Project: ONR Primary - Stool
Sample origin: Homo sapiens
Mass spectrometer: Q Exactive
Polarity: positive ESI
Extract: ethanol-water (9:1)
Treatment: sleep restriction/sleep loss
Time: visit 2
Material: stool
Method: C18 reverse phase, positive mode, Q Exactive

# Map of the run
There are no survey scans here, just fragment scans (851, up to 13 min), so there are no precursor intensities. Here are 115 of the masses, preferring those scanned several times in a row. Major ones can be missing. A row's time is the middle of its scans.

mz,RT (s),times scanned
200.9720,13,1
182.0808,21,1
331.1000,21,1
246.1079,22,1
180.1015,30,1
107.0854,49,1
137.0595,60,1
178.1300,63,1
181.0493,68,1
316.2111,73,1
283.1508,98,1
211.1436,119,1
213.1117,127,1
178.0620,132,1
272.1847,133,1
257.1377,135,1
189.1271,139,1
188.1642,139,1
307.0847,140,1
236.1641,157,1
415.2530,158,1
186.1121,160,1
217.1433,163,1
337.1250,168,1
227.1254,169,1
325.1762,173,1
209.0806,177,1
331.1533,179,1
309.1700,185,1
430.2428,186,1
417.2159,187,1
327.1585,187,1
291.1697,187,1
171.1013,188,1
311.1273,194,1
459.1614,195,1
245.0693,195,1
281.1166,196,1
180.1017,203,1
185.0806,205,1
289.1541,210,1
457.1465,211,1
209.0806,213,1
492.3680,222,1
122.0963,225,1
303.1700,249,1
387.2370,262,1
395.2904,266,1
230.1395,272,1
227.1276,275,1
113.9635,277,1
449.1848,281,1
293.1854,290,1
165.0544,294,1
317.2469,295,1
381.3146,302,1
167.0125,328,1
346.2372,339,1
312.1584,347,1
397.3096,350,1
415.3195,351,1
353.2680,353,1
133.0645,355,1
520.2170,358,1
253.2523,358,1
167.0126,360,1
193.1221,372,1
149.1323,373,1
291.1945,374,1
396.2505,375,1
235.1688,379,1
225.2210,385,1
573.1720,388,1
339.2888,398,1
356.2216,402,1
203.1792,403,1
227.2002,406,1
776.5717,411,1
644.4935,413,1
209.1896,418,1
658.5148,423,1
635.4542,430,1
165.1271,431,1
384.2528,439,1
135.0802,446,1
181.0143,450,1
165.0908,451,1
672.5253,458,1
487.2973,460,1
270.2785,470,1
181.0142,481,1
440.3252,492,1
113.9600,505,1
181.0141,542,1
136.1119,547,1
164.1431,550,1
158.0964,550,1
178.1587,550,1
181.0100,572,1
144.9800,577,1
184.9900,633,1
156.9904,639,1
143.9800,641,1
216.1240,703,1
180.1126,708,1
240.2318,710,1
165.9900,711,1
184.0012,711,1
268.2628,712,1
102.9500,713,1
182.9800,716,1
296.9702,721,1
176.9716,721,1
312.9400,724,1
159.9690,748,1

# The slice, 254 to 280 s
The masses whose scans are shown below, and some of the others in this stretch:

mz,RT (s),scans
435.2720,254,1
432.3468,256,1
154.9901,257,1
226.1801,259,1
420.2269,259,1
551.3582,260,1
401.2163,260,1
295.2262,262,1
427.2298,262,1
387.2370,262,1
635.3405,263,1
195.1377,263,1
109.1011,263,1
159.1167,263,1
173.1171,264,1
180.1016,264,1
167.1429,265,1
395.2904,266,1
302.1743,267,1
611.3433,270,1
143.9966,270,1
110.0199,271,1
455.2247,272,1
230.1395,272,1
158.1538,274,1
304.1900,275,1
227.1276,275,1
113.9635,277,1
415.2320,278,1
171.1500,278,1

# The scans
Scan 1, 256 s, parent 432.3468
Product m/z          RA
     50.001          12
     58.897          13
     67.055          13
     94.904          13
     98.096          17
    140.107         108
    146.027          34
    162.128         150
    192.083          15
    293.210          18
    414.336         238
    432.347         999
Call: C27H46NO3+; most likely C27H45NO3 as [M+H]+. No structure assigned. Class: Steroids and steroid derivatives.
Peak formulas, by exact mass: 432.347 C27H46NO3+ (precursor) | 414.336 C27H44NO2+ loss of H2O | 162.128 C11H16N+ | 140.107 C8H14NO+ | 98.096 C6H12N+ | 67.055 C5H7+
Ranked candidates for C27H45NO3 [M+H]+: Peimine, CC1CCC2N(C1)CC1C3CC4C(CC(O)C5CC(O)CCC54C)C3CCC1C2(C)O 38% | CC1CCC2C(C)C3CC(O)C4C(CC5C4CC(O)C4CC(O)CCC45C)C3CN2C1 4% | CC1CCC(C(C)(O)C2C(O)CC3C4CCC5CC(O)CCC5(C)C4CCC32C)=NC1 (in silico) 3% | none of these 55%

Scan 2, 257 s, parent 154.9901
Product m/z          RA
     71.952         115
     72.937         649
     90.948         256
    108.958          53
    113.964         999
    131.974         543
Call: Reads as inorganic or metal-containing ion.

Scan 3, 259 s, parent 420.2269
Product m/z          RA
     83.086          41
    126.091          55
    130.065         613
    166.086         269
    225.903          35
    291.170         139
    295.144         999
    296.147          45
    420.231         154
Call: Formula candidates: C25H30N3O3+, score 0.62. If right, neutral C25H29N3O3, [M+H]+. Assuming C25H30N3O3+: fragments: 295.144 C18H19N2O2+, 291.170 C16H23N2O3+, 166.086 C9H12NO2+, 130.065 C9H8N+, 126.091 C7H12NO+, 83.086 C6H11+.

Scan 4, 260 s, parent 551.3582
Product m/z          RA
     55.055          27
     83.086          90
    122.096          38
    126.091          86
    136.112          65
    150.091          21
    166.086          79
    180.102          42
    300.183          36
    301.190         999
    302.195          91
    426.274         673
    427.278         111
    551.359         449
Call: Tentative composition C32H47N4O4+.
Peak formulas, by exact mass: 551.359 C32H47N4O4+ (precursor) | 426.274 C25H36N3O3+ | 301.190 C18H25N2O2+ | 180.102 C10H14NO2+ | 166.086 C9H12NO2+ | 136.112 C9H14N+ | 126.091 C7H12NO+ | 83.086 C6H11+

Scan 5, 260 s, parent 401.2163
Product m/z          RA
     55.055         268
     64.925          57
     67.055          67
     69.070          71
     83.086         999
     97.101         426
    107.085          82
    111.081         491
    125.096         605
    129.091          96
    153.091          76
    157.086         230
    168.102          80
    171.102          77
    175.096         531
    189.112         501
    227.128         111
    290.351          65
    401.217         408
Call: Tentative composition C20H33O8+.
Peak formulas, by exact mass: 401.217 C20H33O8+ (precursor) | 227.128 C12H19O4+ | 189.112 C9H17O4+ | 175.096 C8H15O4+ | 171.102 C9H15O3+ | 157.086 C8H13O3+ | 153.091 C9H13O2+ | 129.091 C7H13O2+ | 125.096 C8H13O+ | 111.081 C7H11O+ | 107.085 C8H11+ | 97.101 C7H13+ | 83.086 C6H11+ | 69.070 C5H9+ | 67.055 C5H7+ | 55.055 C4H7+

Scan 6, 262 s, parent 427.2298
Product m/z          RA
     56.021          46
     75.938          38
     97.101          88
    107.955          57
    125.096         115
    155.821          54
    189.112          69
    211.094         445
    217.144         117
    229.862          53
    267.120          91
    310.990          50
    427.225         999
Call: Small ions: 125.096 C8H13O+, 97.101 C7H13+. Formula candidates: C20H36NaO8+, score 0.47.

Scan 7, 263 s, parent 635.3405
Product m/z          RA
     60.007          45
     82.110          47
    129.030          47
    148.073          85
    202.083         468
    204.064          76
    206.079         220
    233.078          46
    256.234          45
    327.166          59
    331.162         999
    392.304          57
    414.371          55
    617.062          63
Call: Tentative composition C33H48N4NaO7+. Another ion of the same compound would help confirm this.
Peak formulas, by exact mass: 331.162 C16H24N2NaO4+ | 327.166 C14H23N4O5+ | 233.078 C11H14NaO4+ | 206.079 C9H13NNaO3+ | 202.083 C10H13NNaO2+ | 148.073 C7H11NNaO+ | 60.007 CH2NO2+

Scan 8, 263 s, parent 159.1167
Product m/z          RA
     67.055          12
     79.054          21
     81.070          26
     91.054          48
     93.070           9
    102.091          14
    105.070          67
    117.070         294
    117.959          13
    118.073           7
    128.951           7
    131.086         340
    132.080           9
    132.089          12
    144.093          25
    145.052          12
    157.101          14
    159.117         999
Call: Ion formula C12H15+; adduct and structure open. Possibly formed in the source.
Peak formulas, by exact mass: 159.117 C12H15+ (precursor) | 131.086 C10H11+ loss of C2H4 | 117.070 C9H9+ loss of C3H6 | 105.070 C8H9+ loss of C4H6 | 91.054 C7H7+ loss of C5H8 | 81.070 C6H9+ loss of C6H6 | 79.054 C6H7+ loss of C6H8

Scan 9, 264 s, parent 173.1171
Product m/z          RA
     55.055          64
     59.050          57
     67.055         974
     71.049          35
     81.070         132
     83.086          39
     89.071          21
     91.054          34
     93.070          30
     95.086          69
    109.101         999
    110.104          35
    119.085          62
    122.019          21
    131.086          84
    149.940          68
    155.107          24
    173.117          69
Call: Ion formula C9H17O3+; adduct and structure open.
Peak formulas, by exact mass: 173.117 C9H17O3+ (precursor) | 119.085 C9H11+ loss of 3 H2O | 109.101 C8H13+ loss of CH2O2 + H2O | 95.086 C7H11+ loss of C2H6O3 | 81.070 C6H9+ loss of C3H8O3 | 67.055 C5H7+ | 59.050 C3H7O+ | 55.055 C4H7+

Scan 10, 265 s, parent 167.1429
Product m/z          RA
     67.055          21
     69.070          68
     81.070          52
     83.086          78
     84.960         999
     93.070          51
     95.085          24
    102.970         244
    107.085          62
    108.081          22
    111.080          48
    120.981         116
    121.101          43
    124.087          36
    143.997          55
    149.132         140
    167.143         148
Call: Ion formula C11H19O+; adduct and structure open. Much of the strong signal is not assigned to this ion.

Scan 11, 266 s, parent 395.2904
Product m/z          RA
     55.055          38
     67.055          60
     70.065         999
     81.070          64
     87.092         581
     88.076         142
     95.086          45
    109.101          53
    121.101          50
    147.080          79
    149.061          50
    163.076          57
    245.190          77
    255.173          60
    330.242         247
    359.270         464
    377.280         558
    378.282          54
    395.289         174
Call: C22H39N2O4+; most likely C22H38N2O4 as [M+H]+. No structure assigned.
Peak formulas, by exact mass: 395.289 C22H39N2O4+ (precursor) | 377.280 C22H37N2O3+ loss of H2O | 359.270 C22H35N2O2+ loss of 2 H2O | 330.242 C21H32NO2+ | 245.190 C17H25O+ | 163.076 C10H11O2+ | 147.080 C10H11O+ | 121.101 C9H13+ | 109.101 C8H13+ | 95.086 C7H11+ | 88.076 C4H10NO+ | 87.092 C4H11N2+ | 81.070 C6H9+ | 70.065 C4H8N+ | 67.055 C5H7+

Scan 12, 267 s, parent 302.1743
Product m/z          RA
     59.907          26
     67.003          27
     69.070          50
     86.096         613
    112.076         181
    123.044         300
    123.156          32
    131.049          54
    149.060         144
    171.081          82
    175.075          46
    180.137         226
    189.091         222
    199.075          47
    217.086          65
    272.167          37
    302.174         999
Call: C18H24NO3+; most likely C18H23NO3 as [M+H]+. No structure assigned.
Peak formulas, by exact mass: 302.174 C18H24NO3+ (precursor) | 217.086 C13H13O3+ loss of C5H11N | 199.075 C13H11O2+ | 189.091 C12H13O2+ | 180.137 C11H18NO+ | 175.075 C11H11O2+ | 171.081 C12H11O+ | 149.060 C9H9O2+ | 131.049 C9H7O+ | 123.044 C7H7O2+ | 112.076 C6H10NO+ | 86.096 C5H12N+ | 69.070 C5H9+
Ranked candidates for C18H23NO3 [M+H]+: O=C(C=CC=CCCc1ccc(O)c(O)c1)N1CCCCC1 (in silico) 22% | none of these 78%

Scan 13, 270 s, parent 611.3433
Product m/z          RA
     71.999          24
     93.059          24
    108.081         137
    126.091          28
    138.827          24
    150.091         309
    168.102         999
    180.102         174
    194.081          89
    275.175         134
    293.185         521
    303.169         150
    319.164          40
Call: Tentative composition C33H47N4O7+. Class: Tetrapyrroles and derivatives.
Peak formulas, by exact mass: 319.164 C17H23N2O4+ | 303.169 C17H23N2O3+ | 293.185 C16H25N2O3+ | 275.175 C16H23N2O2+ | 194.081 C10H12NO3+ | 180.102 C10H14NO2+ | 168.102 C9H14NO2+ | 150.091 C9H12NO+ | 108.081 C7H10N+

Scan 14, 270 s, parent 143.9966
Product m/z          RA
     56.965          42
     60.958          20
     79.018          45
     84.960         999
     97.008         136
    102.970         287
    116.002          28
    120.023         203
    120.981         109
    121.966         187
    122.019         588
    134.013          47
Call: Reads as inorganic or metal-containing ion. This scan alone may not settle the call.

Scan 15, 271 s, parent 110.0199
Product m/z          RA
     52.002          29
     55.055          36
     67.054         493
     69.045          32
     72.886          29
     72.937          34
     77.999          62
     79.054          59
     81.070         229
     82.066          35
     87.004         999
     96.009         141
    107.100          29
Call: No annotation.

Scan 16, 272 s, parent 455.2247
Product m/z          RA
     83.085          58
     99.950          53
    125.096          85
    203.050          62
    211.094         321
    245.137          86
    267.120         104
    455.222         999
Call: Small ions: 125.096 C8H13O+, 83.085 C6H11+.

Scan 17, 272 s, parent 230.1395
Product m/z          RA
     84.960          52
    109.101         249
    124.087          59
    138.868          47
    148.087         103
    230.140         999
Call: C12H16N5+; most likely C12H15N5 as [M+H]+. No structure assigned. This scan alone may not settle the call.
Peak formulas, by exact mass: 230.140 C12H16N5+ (precursor) | 148.087 C8H10N3+ loss of C4H6N2 | 124.087 C6H10N3+ | 109.101 C8H13+
Ranked candidates for C12H15N5 [M+H]+: Cc1cc(Nc2cc(C)nc(C)n2)nc(C)n1 25% | Cc1cc(Nc2nc(C)cc(C)n2)nc(C)n1 (in silico) 3% | none of these 72%

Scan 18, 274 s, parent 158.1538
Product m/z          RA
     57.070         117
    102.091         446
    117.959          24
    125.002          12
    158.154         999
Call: C9H20NO+; most likely C9H19NO as [M+H]+. No structure assigned.
Peak formulas, by exact mass: 158.154 C9H20NO+ (precursor) | 102.091 C5H12NO+ loss of C4H8 | 57.070 C4H9+

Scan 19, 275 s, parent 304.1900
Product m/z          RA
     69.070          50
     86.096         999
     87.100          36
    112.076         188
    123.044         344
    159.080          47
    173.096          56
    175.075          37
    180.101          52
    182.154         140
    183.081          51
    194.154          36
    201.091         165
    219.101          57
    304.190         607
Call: Ion formula C18H26NO3+; adduct and structure open.
Peak formulas, by exact mass: 304.190 C18H26NO3+ (precursor) | 219.101 C13H15O3+ loss of C5H11N | 201.091 C13H13O2+ | 182.154 C11H20NO+ | 180.101 C10H14NO2+ | 173.096 C12H13O+ | 159.080 C11H11O+ | 123.044 C7H7O2+ | 112.076 C6H10NO+ | 86.096 C5H12N+ | 69.070 C5H9+

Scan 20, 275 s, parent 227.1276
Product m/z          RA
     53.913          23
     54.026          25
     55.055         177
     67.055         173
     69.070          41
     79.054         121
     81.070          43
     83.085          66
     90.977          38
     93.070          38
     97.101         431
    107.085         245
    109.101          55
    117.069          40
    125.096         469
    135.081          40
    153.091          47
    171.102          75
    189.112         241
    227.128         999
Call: Ion formula C12H19O4+; adduct and structure open.
Peak formulas, by exact mass: 227.128 C12H19O4+ (precursor) | 189.112 C9H17O4+ loss of C3H2 | 171.102 C9H15O3+ loss of C3H4O | 153.091 C9H13O2+ loss of C3H6O2 | 135.081 C9H11O+ loss of C3H8O3 | 125.096 C8H13O+ | 117.069 C9H9+ | 109.101 C8H13+ | 107.085 C8H11+ | 97.101 C7H13+ | 93.070 C7H9+ | 83.085 C6H11+ | 81.070 C6H9+ | 79.054 C6H7+ | 69.070 C5H9+ | 67.055 C5H7+ | 55.055 C4H7+

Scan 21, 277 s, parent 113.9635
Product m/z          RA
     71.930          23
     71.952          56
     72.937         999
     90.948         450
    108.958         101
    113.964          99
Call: Reads as iron adduct ion (FeC2H4NO+).

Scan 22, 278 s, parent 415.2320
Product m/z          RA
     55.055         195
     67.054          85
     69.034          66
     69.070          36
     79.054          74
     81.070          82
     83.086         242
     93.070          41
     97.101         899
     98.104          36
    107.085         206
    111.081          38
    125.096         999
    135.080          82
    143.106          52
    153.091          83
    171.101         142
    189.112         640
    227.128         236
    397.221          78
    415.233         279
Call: Ion formula C21H35O8+; adduct and structure open.
Peak formulas, by exact mass: 415.233 C21H35O8+ (precursor) | 397.221 C21H33O7+ loss of H2O | 227.128 C12H19O4+ | 189.112 C9H17O4+ | 171.101 C9H15O3+ | 153.091 C9H13O2+ | 143.106 C8H15O2+ | 135.080 C9H11O+ | 125.096 C8H13O+ | 107.085 C8H11+ | 97.101 C7H13+ | 93.070 C7H9+ | 83.086 C6H11+ | 81.070 C6H9+ | 79.054 C6H7+ | 69.034 C4H5O+ | 67.054 C5H7+ | 55.055 C4H7+

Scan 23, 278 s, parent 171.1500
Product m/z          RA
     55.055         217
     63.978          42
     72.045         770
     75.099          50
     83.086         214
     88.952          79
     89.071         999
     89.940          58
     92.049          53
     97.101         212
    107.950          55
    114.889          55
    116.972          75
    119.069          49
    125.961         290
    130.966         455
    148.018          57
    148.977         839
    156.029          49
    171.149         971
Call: Small ions: 97.101 C7H13+, 89.071 C3H9N2O+, 83.086 C6H11+, 72.045 C3H6NO+, 55.055 C4H7+.

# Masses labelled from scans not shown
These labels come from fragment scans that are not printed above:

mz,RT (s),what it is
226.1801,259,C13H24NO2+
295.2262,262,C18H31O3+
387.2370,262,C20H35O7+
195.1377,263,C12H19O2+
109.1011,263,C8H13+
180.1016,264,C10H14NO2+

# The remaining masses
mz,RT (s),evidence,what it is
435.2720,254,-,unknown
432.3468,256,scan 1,probably C27H45NO3 [M+H]+
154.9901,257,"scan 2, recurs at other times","probably an inorganic or metal-containing ion (perhaps background, or a peak's tail)"
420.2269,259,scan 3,unknown
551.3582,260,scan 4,tentatively C32H47N4O4+
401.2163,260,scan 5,tentatively C20H33O8+
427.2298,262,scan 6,unknown
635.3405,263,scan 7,tentatively C33H48N4NaO7+
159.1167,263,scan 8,C12H15+
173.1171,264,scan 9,C9H17O3+
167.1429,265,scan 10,probably C11H19O+ (the spectrum may be mixed)
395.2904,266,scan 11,probably C22H38N2O4 [M+H]+
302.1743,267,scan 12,probably C18H23NO3 [M+H]+
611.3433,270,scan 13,tentatively C33H47N4O7+
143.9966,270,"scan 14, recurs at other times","probably an inorganic or metal-containing ion (perhaps background, or a peak's tail)"
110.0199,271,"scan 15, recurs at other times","unknown (perhaps background, or a peak's tail)"
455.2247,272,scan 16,unknown
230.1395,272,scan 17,probably C12H15N5 [M+H]+
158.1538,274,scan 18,probably C9H19NO [M+H]+
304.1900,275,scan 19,C18H26NO3+
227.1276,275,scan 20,C12H19O4+
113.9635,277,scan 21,probably an iron adduct ion
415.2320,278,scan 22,C21H35O8+
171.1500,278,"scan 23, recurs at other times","unknown (perhaps background, or a peak's tail)"